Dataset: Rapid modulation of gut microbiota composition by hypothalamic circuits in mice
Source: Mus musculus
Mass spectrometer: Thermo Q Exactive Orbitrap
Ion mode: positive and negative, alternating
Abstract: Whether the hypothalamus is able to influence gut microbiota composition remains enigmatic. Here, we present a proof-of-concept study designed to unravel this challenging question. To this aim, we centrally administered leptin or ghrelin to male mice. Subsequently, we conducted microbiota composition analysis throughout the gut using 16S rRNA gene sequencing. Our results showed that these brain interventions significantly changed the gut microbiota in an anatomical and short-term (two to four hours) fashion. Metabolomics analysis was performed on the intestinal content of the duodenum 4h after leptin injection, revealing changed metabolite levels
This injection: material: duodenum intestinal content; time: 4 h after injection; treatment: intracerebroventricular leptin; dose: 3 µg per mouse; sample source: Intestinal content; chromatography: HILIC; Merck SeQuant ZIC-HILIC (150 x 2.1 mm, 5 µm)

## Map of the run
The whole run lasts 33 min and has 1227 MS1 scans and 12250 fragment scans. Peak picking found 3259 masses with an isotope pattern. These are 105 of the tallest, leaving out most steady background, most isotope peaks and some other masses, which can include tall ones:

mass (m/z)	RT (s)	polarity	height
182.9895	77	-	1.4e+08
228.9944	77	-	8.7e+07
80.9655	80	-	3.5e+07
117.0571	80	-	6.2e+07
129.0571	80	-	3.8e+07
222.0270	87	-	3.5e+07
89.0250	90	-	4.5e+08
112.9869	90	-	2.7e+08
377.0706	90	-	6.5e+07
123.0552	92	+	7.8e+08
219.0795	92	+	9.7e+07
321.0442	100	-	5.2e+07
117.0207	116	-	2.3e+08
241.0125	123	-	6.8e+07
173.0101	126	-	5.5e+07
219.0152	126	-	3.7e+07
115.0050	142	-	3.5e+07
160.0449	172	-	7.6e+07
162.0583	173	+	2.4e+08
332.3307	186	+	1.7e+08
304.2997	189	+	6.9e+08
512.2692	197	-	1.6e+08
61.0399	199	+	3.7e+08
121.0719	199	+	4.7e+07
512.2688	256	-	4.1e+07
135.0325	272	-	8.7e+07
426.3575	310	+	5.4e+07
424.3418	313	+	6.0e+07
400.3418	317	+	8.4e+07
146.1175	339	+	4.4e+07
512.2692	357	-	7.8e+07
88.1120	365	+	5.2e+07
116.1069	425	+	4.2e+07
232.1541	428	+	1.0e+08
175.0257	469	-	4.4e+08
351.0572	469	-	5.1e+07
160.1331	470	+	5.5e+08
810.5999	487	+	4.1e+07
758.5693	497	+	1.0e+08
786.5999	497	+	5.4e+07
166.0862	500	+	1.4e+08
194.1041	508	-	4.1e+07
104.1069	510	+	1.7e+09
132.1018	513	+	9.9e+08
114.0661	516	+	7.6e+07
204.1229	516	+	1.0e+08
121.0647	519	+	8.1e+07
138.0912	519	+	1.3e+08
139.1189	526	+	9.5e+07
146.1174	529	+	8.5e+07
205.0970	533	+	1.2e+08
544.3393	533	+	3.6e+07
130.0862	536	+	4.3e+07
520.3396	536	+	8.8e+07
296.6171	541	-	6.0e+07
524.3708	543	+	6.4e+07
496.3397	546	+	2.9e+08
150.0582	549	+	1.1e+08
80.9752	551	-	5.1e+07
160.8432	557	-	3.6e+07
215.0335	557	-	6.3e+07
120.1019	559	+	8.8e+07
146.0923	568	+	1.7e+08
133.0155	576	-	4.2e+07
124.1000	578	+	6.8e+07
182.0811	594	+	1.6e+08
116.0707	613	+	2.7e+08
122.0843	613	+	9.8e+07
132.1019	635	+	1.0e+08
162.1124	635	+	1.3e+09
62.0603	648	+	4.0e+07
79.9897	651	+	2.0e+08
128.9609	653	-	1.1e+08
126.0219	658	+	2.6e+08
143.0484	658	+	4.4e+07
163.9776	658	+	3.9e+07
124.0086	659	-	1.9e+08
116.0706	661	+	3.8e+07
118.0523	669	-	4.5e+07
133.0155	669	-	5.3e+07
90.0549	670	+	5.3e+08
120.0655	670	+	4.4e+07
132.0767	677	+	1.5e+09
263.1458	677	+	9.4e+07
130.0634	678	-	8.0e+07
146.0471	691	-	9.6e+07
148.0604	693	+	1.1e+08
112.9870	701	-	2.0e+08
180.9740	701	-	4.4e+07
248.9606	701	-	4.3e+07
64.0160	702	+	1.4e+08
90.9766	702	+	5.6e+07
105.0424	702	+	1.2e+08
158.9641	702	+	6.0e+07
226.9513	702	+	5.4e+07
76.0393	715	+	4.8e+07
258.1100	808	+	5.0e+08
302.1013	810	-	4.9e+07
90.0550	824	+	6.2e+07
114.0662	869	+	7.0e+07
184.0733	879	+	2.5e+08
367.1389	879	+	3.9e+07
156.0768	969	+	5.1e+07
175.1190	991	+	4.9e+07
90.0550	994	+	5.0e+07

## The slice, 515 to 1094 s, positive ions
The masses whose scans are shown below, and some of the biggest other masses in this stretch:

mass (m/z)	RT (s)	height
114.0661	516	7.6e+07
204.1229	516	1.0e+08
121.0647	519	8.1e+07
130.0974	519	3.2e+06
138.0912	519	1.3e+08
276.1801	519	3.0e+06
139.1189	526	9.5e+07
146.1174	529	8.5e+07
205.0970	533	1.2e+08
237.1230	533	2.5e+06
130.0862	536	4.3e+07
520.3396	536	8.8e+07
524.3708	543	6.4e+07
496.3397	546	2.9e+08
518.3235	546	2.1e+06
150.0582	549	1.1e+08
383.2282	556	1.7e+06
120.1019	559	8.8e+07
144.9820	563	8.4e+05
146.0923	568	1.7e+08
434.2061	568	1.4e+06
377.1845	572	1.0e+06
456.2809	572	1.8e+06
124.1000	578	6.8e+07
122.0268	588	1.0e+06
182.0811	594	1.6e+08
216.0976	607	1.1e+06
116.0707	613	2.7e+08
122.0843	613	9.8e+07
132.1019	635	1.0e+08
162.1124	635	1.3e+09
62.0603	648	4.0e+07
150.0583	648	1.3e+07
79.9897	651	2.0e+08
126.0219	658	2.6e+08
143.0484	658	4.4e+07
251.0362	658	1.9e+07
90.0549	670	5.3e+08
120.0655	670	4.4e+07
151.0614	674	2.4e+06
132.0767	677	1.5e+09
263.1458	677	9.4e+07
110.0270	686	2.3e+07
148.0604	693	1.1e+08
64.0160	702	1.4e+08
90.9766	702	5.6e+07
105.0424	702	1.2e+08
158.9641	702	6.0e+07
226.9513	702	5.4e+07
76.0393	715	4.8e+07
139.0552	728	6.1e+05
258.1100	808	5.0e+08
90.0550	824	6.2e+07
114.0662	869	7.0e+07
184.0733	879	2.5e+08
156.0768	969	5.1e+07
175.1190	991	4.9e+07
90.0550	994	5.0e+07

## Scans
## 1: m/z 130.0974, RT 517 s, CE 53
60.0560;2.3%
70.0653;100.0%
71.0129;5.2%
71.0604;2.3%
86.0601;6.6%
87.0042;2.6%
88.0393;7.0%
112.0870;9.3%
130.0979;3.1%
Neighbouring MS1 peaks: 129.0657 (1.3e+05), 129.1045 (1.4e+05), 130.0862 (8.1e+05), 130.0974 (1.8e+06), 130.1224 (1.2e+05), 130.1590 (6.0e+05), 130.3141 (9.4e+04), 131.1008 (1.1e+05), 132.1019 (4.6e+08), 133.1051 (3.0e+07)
Composition C5H12N3O+; not identified further. Confidence 0.99.
Fragment ions:
  m/z 130.0979 C5H12N3O+ precursor
  m/z 112.0870 C5H10N3+ (H2O lost)
  m/z 86.0601 C4H8NO+ (CH4N2 lost)
  m/z 70.0653 C4H8N+ (CH4N2O lost)

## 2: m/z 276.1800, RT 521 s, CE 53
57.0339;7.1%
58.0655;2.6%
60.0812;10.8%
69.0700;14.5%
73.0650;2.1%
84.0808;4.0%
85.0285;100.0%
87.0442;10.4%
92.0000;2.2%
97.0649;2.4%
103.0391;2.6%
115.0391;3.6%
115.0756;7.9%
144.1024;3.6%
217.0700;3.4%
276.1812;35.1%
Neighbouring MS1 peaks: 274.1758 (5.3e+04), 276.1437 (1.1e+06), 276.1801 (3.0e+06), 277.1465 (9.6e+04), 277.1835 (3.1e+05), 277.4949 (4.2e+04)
[M+H]+ of CAR 6:0;O, C13H25NO5 (rule-based lipid annotation).
Fragment ions:
  m/z 276.1812 C13H26NO5+ precursor
  m/z 115.0756 C6H11O2+
  m/z 87.0442 C4H7O2+
  m/z 85.0285 C4H5O2+
  m/z 69.0700 C5H9+
  m/z 60.0812 C3H10N+
  m/z 57.0339 C3H5O+

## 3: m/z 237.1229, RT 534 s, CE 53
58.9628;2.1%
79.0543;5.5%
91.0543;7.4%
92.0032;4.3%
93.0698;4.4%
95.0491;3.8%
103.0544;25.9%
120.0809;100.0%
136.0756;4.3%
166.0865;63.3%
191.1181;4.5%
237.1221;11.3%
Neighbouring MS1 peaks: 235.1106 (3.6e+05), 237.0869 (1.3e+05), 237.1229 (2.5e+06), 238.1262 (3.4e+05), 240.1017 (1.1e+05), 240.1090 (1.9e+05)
Level 3: related to the [M+H]+ ion of N-acetylphenylalanine, CC(=O)NC(Cc1ccccc1)C(=O)O, with +CH3N (+29.0265 Da). So [M+H]+ of C12H16N2O3. The scaffold is a hypothesis.
Fragment ions:
  m/z 237.1221 C12H17N2O3+ precursor
  m/z 191.1181 C11H15N2O+ (CH2O2 lost)
  m/z 166.0865 C9H12NO2+ (C3H5NO lost)
  m/z 136.0756 C8H10NO+
  m/z 120.0809 C8H10N+
  m/z 103.0544 C8H7+
  m/z 95.0491 C6H7O+
  m/z 93.0698 C7H9+
  m/z 91.0543 C7H7+
  m/z 79.0543 C6H7+

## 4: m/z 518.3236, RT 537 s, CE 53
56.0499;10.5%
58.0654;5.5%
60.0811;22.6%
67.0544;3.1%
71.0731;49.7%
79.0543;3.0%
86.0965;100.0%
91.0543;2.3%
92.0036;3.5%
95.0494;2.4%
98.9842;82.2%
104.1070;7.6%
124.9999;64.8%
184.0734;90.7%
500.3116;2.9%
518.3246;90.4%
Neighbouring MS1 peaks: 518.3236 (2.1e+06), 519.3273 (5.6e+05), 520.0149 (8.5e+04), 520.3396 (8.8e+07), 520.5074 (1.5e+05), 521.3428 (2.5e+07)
Composition C24H50NNaO7P+; not identified further. Confidence 0.96. Class: Glycerophospholipids. Another ion of the same compound would help confirm this.
Fragment ions:
  m/z 518.3246 C24H50NNaO7P+ precursor
  m/z 104.1070 C5H14NO+
  m/z 86.0965 C5H12N+
  m/z 60.0811 C3H10N+
  m/z 58.0654 C3H8N+
  m/z 56.0499 C3H6N+

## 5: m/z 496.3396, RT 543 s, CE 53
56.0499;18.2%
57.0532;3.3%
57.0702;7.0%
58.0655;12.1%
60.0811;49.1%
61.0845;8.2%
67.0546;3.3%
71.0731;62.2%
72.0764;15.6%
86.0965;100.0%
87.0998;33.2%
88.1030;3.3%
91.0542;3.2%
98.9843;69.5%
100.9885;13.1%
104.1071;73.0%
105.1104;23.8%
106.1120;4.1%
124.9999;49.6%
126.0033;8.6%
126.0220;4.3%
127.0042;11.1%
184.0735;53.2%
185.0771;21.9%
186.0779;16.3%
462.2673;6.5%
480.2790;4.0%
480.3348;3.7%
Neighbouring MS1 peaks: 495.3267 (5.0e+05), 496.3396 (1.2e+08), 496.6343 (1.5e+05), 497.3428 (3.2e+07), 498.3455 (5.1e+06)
Level 3: LPC 16:0 | C24H50NO7P | [M+H]+.
Fragment ions:
  m/z 184.0735 C5H15NO4P+
  m/z 124.9999 C2H6O4P+
  m/z 104.1071 C5H14NO+
  m/z 98.9843 H4O4P+
  m/z 86.0965 C5H12N+
  m/z 60.0811 C3H10N+
  m/z 58.0655 C3H8N+
  m/z 57.0702 C4H9+
  m/z 56.0499 C3H6N+

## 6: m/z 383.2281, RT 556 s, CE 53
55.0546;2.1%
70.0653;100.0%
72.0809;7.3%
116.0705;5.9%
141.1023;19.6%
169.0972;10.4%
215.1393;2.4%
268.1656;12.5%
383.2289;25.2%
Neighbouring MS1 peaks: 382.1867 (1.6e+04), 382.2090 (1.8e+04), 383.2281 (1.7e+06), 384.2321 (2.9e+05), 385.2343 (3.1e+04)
Ion C18H31N4O5+, likely [M+H]+ of C18H30N4O5; structure open. Confidence 0.99. Class: Polypeptides.
Ranked candidates for C18H30N4O5 [M+H]+:
  CC(N)C(=O)N1CCCC1C(=O)NC(C(=O)N1CCCC1C(=O)O)C(C)C (in silico) 0.20
  not listed 0.80
Fragment ions:
  m/z 383.2289 C18H31N4O5+ precursor
  m/z 268.1656 C13H22N3O3+
  m/z 169.0972 C8H13N2O2+
  m/z 141.1023 C7H13N2O+
  m/z 116.0705 C5H10NO2+
  m/z 72.0809 C4H10N+
  m/z 70.0653 C4H8N+

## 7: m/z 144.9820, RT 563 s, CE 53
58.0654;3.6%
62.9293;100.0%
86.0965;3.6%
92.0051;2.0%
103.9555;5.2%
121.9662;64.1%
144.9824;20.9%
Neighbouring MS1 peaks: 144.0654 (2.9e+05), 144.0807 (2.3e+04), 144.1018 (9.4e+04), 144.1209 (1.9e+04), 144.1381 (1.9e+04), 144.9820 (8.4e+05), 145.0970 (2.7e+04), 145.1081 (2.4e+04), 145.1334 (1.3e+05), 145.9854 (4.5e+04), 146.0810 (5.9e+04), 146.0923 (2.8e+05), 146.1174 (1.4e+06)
Reads as inorganic or metal-containing ion. Confidence 0.80.

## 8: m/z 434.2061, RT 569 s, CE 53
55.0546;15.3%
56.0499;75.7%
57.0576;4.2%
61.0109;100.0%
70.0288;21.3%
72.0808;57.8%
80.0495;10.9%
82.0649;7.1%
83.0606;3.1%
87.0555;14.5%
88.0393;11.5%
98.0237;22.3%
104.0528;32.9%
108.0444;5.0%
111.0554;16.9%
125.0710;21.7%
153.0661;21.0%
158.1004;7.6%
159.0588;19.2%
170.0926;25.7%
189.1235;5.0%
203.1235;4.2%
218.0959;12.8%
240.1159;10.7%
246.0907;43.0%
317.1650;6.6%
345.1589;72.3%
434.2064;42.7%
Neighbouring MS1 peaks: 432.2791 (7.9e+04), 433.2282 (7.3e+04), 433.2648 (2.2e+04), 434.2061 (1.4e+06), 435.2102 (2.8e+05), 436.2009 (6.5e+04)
Ion C17H32N5O6S+, likely [M+H]+ of C17H31N5O6S; structure open. Confidence 0.99. Class: Carboxylic acids and derivatives.
Ranked candidates for C17H31N5O6S [M+H]+:
  CSCCC(NC(=O)C(N)CC(N)=O)C(=O)NC(C(=O)NC(C)C(=O)O)C(C)C (in silico) 0.18
  not listed 0.82
Fragment ions:
  m/z 434.2064 C17H32N5O6S+ precursor
  m/z 345.1589 C14H25N4O4S+ (C3H7NO2 lost)
  m/z 317.1650 C13H25N4O3S+
  m/z 246.0907 C9H16N3O3S+
  m/z 240.1159 C11H18N3OS+
  m/z 189.1235 C8H17N2O3+
  m/z 170.0926 C7H12N3O2+
  m/z 159.0588 C6H11N2OS+
  m/z 158.1004 C8H16NS+
  m/z 153.0661 C7H9N2O2+
  m/z 125.0710 C6H9N2O+
  m/z 111.0554 C5H7N2O+
  m/z 108.0444 C6H6NO+
  m/z 104.0528 C4H10NS+
  m/z 98.0237 C4H4NO2+
  m/z 88.0393 C3H6NO2+
  m/z 87.0555 C3H7N2O+
  m/z 82.0649 C5H8N+
  m/z 80.0495 C5H6N+
  m/z 72.0808 C4H10N+
  m/z 70.0288 C3H4NO+
  m/z 61.0109 C2H5S+
  m/z 56.0499 C3H6N+
  m/z 55.0546 C4H7+

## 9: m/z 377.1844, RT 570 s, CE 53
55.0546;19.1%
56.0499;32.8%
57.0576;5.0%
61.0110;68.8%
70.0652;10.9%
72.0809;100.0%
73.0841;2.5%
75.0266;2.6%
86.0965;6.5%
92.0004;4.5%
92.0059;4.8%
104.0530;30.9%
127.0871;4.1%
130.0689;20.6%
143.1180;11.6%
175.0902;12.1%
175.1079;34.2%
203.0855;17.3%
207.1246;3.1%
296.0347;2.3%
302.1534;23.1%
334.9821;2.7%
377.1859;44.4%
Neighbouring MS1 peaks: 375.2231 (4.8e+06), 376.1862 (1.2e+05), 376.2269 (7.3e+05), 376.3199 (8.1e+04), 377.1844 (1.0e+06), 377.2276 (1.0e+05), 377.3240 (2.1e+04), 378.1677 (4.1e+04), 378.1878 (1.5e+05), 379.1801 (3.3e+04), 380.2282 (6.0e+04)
Ion C15H29N4O5S+, likely [M+H]+ of C15H28N4O5S; structure open. Confidence 0.96.
Ranked candidates for C15H28N4O5S [M+H]+:
  CSCCC(N)C(=O)NC(C)C(=O)NC(C(=O)NCC(=O)O)C(C)C (in silico) 0.20
  not listed 0.80
Fragment ions:
  m/z 377.1859 C15H29N4O5S+ precursor
  m/z 302.1534 C13H24N3O3S+ (C2H5NO2 lost)
  m/z 203.0855 C8H15N2O2S+
  m/z 175.1079 C7H15N2O3+
  m/z 175.0902 C7H15N2OS+
  m/z 143.1180 C7H15N2O+
  m/z 130.0689 C6H12NS+
  m/z 127.0871 C6H11N2O+
  m/z 104.0530 C4H10NS+
  m/z 86.0965 C5H12N+
  m/z 72.0809 C4H10N+
  m/z 70.0652 C4H8N+
  m/z 61.0110 C2H5S+
  m/z 56.0499 C3H6N+
  m/z 55.0546 C4H7+

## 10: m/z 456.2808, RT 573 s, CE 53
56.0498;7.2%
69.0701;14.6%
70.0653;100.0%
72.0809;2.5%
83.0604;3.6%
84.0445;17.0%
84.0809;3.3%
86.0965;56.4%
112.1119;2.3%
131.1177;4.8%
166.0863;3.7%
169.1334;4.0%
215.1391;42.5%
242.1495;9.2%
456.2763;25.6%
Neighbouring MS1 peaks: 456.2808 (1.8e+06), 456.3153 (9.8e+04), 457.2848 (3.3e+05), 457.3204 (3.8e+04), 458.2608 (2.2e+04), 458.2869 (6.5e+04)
Composition C21H38N5O6+; not identified further. Confidence 1.00. Class: Polypeptides.
Fragment ions:
  m/z 242.1495 C11H20N3O3+
  m/z 215.1391 C10H19N2O3+
  m/z 169.1334 C9H17N2O+
  m/z 131.1177 C6H15N2O+
  m/z 86.0965 C5H12N+
  m/z 84.0445 C4H6NO+
  m/z 70.0653 C4H8N+
  m/z 69.0701 C5H9+
  m/z 56.0498 C3H6N+

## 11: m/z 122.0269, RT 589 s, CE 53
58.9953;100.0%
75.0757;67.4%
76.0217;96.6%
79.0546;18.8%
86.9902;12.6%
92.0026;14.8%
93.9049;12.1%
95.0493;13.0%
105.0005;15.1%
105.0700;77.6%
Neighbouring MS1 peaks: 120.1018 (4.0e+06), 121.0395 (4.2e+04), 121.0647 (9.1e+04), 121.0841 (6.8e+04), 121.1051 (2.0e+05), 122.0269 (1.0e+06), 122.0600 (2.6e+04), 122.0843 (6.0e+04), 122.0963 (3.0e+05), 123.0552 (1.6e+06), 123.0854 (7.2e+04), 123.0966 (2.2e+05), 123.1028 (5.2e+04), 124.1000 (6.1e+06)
[M+H]+ of C3H7NO2S: Cysteine, NC(CS)C(=O)O. Confidence 0.97. Class: Carboxylic acids and derivatives.
Ranked candidates for C3H7NO2S [M+H]+:
  Cysteine, NC(CS)C(=O)O 0.97
  not listed 0.03
Fragment ions:
  m/z 105.0005 C3H5O2S+ (NH3 lost)
  m/z 86.9902 C3H3OS+ (H2O + NH3 lost)
  m/z 76.0217 C2H6NS+ (CH2O2 lost)
  m/z 58.9953 C2H3S+ (CH5NO2 lost)

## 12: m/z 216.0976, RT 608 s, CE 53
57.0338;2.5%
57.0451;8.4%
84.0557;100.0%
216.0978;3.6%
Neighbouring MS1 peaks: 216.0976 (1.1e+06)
Ion C8H14N3O4+, likely [M+H]+ of C8H13N3O4; structure open. Confidence 0.97.
Ranked candidates for C8H13N3O4 [M+H]+:
  5-aminoimidazole ribonucleoside, Nc1cncn1C1OC(CO)C(O)C1O 0.10
  2-(hydroxymethyl)-5-(1H-1,2,4-triazin-2-yl)oxolane-3,4-diol, OCC1OC(N2C=NC=CN2)C(O)C1O 0.09
  Nc1cn(C2OC(CO)C(O)C2O)cn1 (in silico) 0.04
  not listed 0.77
Fragment ions:
  m/z 216.0978 C8H14N3O4+ precursor
  m/z 84.0557 C3H6N3+
  m/z 57.0451 C2H5N2+

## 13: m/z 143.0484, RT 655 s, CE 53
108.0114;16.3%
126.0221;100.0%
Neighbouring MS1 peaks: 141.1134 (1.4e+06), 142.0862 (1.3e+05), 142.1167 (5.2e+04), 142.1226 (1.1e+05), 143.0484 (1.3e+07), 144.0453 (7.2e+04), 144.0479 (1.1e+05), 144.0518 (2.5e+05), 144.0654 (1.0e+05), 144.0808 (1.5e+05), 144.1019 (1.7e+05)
Likely Taurine, NCCS(=O)(=O)O (C2H7NO3S, [M+NH4]+). Confidence 0.78.
Ranked candidates for C2H7NO3S [M+NH4]+:
  Taurine, NCCS(=O)(=O)O 0.78
  not listed 0.22
Fragment ions:
  m/z 126.0221 C2H8NO3S+ (NH3 lost)
  m/z 108.0114 C2H6NO2S+ (H2O + NH3 lost)

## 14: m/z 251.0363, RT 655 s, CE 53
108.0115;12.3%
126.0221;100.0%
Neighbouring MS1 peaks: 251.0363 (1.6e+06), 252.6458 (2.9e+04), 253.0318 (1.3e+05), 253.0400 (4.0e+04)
Appears at about the same time as scan 13, and together they fit one molecule, C2H7NO3S, as [M+NH4]+ there and [2M+H]+ here. That would make the ion C4H15N2O6S2+.
Fragment ions:
  m/z 126.0221 C2H8NO3S+
  m/z 108.0115 C2H6NO2S+

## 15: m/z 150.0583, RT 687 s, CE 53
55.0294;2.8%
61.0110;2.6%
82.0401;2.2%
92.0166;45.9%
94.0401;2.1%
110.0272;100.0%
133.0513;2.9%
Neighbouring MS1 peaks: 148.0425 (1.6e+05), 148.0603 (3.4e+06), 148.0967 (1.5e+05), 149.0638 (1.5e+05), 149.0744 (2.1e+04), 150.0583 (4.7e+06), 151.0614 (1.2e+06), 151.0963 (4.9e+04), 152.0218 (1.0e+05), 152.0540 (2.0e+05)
Unassigned.

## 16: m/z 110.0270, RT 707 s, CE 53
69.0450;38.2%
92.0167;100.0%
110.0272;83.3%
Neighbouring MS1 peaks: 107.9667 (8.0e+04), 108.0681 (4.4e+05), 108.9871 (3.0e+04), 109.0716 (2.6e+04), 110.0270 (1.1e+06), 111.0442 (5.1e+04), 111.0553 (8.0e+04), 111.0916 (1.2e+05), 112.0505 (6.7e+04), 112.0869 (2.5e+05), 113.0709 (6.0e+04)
Ion C2H8NO2S+, likely [M+H]+ of C2H7NO2S; structure open. Confidence 0.98.
Ranked candidates for C2H7NO2S [M+H]+:
  Hypotaurine, NCCS(=O)O 0.21
  not listed 0.79
Fragment ions:
  m/z 110.0272 C2H8NO2S+ precursor
  m/z 92.0167 C2H6NOS+ (H2O lost)

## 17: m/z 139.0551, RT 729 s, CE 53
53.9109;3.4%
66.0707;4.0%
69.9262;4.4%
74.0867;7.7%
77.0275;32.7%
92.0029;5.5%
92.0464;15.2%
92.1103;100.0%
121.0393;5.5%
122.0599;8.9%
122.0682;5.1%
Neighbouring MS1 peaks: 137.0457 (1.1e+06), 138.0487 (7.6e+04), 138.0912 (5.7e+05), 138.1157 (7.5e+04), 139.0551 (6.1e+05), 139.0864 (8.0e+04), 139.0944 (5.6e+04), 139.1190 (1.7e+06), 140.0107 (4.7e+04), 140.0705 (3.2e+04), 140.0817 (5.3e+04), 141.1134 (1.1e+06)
Unassigned. The spectrum may be mixed.

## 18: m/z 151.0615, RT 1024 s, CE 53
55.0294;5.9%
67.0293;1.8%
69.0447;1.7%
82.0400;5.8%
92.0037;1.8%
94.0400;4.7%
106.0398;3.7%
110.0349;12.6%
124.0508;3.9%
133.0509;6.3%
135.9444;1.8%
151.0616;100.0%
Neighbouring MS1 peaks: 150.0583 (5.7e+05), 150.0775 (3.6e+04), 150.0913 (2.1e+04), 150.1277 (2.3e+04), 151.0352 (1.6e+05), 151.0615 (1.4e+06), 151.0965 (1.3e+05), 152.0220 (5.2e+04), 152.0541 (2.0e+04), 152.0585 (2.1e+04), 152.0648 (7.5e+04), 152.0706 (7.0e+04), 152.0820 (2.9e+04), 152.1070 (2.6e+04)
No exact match. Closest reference: Hypoxanthine, O=c1[nH]cnc2[nH]cnc12 ([M+H]+ 137.0458), shifted by +14.0157 (+CH2). So [M+H]+ of C6H6N4O. Likely change: one more CH2 (methylated form or homolog). The scaffold is a hypothesis.
Fragment ions:
  m/z 151.0616 C6H7N4O+ precursor
  m/z 133.0509 C6H5N4+ (H2O lost)
  m/z 124.0508 C5H6N3O+ (HCN lost)
  m/z 110.0349 C4H4N3O+ (C2H3N lost)
  m/z 106.0398 C5H4N3+ (CH3NO lost)
  m/z 94.0400 C4H4N3+ (C2H3NO lost)
  m/z 82.0400 C3H4N3+ (C3H3NO lost)
  m/z 69.0447 C3H5N2+ (C3H2N2O lost)
  m/z 67.0293 C3H3N2+ (C3H4N2O lost)
  m/z 55.0294 C2H3N2+ (C4H4N2O lost)

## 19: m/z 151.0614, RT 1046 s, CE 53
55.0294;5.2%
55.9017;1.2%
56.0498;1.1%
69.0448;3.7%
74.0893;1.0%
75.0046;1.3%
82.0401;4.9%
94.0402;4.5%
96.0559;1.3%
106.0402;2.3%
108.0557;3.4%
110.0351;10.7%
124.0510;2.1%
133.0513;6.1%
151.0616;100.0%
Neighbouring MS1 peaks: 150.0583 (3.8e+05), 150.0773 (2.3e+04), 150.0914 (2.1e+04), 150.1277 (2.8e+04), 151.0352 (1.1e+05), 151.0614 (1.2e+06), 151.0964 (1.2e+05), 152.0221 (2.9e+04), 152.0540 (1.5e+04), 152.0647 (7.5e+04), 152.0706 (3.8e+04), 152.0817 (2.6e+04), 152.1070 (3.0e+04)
Composition C6H7N4O+; not identified further. Confidence 1.00. Class: Imidazopyrimidines.
Fragment ions:
  m/z 151.0616 C6H7N4O+ precursor
  m/z 133.0513 C6H5N4+ (H2O lost)
  m/z 124.0510 C5H6N3O+ (HCN lost)
  m/z 110.0351 C4H4N3O+ (C2H3N lost)
  m/z 108.0557 C5H6N3+ (HNCO lost)
  m/z 106.0402 C5H4N3+ (CH3NO lost)
  m/z 96.0559 C4H6N3+ (C2HNO lost)
  m/z 94.0402 C4H4N3+ (C2H3NO lost)
  m/z 82.0401 C3H4N3+ (C3H3NO lost)
  m/z 69.0448 C3H5N2+ (C3H2N2O lost)
  m/z 56.0498 C3H6N+ (C3HN3O lost)
  m/z 55.0294 C2H3N2+ (C4H4N2O lost)

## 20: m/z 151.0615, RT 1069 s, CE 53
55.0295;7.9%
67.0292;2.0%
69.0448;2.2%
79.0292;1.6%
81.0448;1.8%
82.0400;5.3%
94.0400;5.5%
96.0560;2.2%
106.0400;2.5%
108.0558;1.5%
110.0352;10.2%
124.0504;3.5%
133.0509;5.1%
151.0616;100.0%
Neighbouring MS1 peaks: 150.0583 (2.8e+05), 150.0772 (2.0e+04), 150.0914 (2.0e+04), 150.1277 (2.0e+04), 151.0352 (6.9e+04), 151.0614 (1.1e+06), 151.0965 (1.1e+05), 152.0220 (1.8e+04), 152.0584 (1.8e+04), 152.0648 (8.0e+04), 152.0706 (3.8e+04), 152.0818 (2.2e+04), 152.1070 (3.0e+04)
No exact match. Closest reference: Hypoxanthine, O=c1[nH]cnc2[nH]cnc12 ([M+H]+ 137.0458), shifted by +14.0157 (+CH2). That gives C6H6N4O ([M+H]+). The formula is firmer than the structure.
Fragment ions:
  m/z 151.0616 C6H7N4O+ precursor
  m/z 133.0509 C6H5N4+ (H2O lost)
  m/z 124.0504 C5H6N3O+ (HCN lost)
  m/z 110.0352 C4H4N3O+ (C2H3N lost)
  m/z 108.0558 C5H6N3+ (HNCO lost)
  m/z 106.0400 C5H4N3+ (CH3NO lost)
  m/z 96.0560 C4H6N3+ (C2HNO lost)
  m/z 94.0400 C4H4N3+ (C2H3NO lost)
  m/z 82.0400 C3H4N3+ (C3H3NO lost)
  m/z 81.0448 C4H5N2+ (C2H2N2O lost)
  m/z 79.0292 C4H3N2+ (C2H4N2O lost)
  m/z 69.0448 C3H5N2+ (C3H2N2O lost)
  m/z 67.0292 C3H3N2+ (C3H4N2O lost)
  m/z 55.0295 C2H3N2+ (C4H4N2O lost)

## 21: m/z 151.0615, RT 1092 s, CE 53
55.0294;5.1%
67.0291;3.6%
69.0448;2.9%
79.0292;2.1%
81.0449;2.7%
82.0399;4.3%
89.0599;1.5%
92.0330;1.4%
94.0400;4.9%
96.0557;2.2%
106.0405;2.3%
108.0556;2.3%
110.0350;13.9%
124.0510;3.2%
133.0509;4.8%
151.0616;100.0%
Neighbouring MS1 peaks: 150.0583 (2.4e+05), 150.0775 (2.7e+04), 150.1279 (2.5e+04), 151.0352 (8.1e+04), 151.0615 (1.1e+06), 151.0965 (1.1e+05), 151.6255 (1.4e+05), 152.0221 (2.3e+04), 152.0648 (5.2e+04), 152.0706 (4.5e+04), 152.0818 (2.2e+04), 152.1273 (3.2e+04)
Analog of Hypoxanthine (O=c1[nH]cnc2[nH]cnc12); mass difference +14.0157, +CH2. Formula C6H6N4O, [M+H]+. The link is tentative.
Fragment ions:
  m/z 151.0616 C6H7N4O+ precursor
  m/z 133.0509 C6H5N4+ (H2O lost)
  m/z 124.0510 C5H6N3O+ (HCN lost)
  m/z 110.0350 C4H4N3O+ (C2H3N lost)
  m/z 108.0556 C5H6N3+ (HNCO lost)
  m/z 106.0405 C5H4N3+ (CH3NO lost)
  m/z 96.0557 C4H6N3+ (C2HNO lost)
  m/z 94.0400 C4H4N3+ (C2H3NO lost)
  m/z 82.0399 C3H4N3+ (C3H3NO lost)
  m/z 81.0449 C4H5N2+ (C2H2N2O lost)
  m/z 79.0292 C4H3N2+ (C2H4N2O lost)
  m/z 69.0448 C3H5N2+ (C3H2N2O lost)
  m/z 67.0291 C3H3N2+ (C3H4N2O lost)
  m/z 55.0294 C2H3N2+ (C4H4N2O lost)

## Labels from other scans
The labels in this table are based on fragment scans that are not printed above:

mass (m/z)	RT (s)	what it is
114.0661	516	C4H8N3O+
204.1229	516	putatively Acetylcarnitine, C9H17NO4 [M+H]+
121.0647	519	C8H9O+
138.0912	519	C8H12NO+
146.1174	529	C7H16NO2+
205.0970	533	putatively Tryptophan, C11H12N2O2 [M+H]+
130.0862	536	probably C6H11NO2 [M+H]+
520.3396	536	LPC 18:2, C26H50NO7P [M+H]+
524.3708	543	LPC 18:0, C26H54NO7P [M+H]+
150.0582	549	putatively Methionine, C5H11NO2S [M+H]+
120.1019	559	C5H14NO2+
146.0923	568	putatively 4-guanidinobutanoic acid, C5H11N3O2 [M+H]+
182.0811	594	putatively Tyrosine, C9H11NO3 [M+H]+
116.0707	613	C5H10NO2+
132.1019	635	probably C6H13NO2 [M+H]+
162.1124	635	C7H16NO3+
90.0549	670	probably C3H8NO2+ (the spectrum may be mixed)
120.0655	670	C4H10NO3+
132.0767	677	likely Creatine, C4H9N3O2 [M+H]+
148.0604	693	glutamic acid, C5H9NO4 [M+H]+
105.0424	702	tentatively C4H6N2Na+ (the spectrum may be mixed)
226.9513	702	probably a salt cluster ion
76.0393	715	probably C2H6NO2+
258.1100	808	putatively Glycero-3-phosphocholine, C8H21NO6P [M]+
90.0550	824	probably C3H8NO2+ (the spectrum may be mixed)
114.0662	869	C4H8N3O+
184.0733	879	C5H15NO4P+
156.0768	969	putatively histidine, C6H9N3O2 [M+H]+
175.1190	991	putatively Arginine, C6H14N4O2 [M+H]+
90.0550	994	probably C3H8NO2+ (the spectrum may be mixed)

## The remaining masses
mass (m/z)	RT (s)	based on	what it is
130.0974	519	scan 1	C5H12N3O+
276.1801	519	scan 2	CAR 6:0;O, C13H25NO5 [M+H]+
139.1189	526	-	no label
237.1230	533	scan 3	probably C12H16N2O3 [M+H]+
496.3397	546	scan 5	LPC 16:0, C24H50NO7P [M+H]+
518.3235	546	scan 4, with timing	probably [M+Na]+ of the molecule that gives 496.3397 (LPC 16:0)
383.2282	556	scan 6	probably C18H30N4O5 [M+H]+
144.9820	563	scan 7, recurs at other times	probably an inorganic or metal-containing ion (perhaps background, or a peak's tail)
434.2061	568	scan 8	probably C17H31N5O6S [M+H]+
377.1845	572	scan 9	probably C15H28N4O5S [M+H]+
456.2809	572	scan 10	C21H38N5O6+
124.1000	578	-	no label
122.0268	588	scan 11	Cysteine, C3H7NO2S [M+H]+
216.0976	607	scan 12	probably C8H13N3O4 [M+H]+
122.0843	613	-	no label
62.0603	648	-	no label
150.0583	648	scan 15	no label
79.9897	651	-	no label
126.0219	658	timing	probably [M+H]+ of the molecule that gives 143.0484 (likely Taurine)
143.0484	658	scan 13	likely Taurine, C2H7NO3S [M+NH4]+
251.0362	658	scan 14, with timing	probably [2M+H]+ of the molecule that gives 143.0484 (likely Taurine)
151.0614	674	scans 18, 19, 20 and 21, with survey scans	probably an isotope peak of 150.0583, and not the ion that its scan alone suggests
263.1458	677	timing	probably [2M+H]+ of the molecule that gives 132.0767 (likely Creatine)
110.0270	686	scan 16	probably C2H7NO2S [M+H]+
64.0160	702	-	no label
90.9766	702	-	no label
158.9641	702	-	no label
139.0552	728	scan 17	no label

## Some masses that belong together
- At 546 s, 2 masses probably come from one molecule, LPC 16:0 (C24H50NO7P): 496.3397 [M+H]+ and 518.3235 [M+Na]+.
- At 658 s, 3 masses probably come from one molecule, likely Taurine (C2H7NO3S): 143.0484 [M+NH4]+, 126.0219 [M+H]+ and 251.0362 [2M+H]+.
- At 677 s, 2 masses probably come from one molecule, likely Creatine (C4H9N3O2): 132.0767 [M+H]+ and 263.1458 [2M+H]+.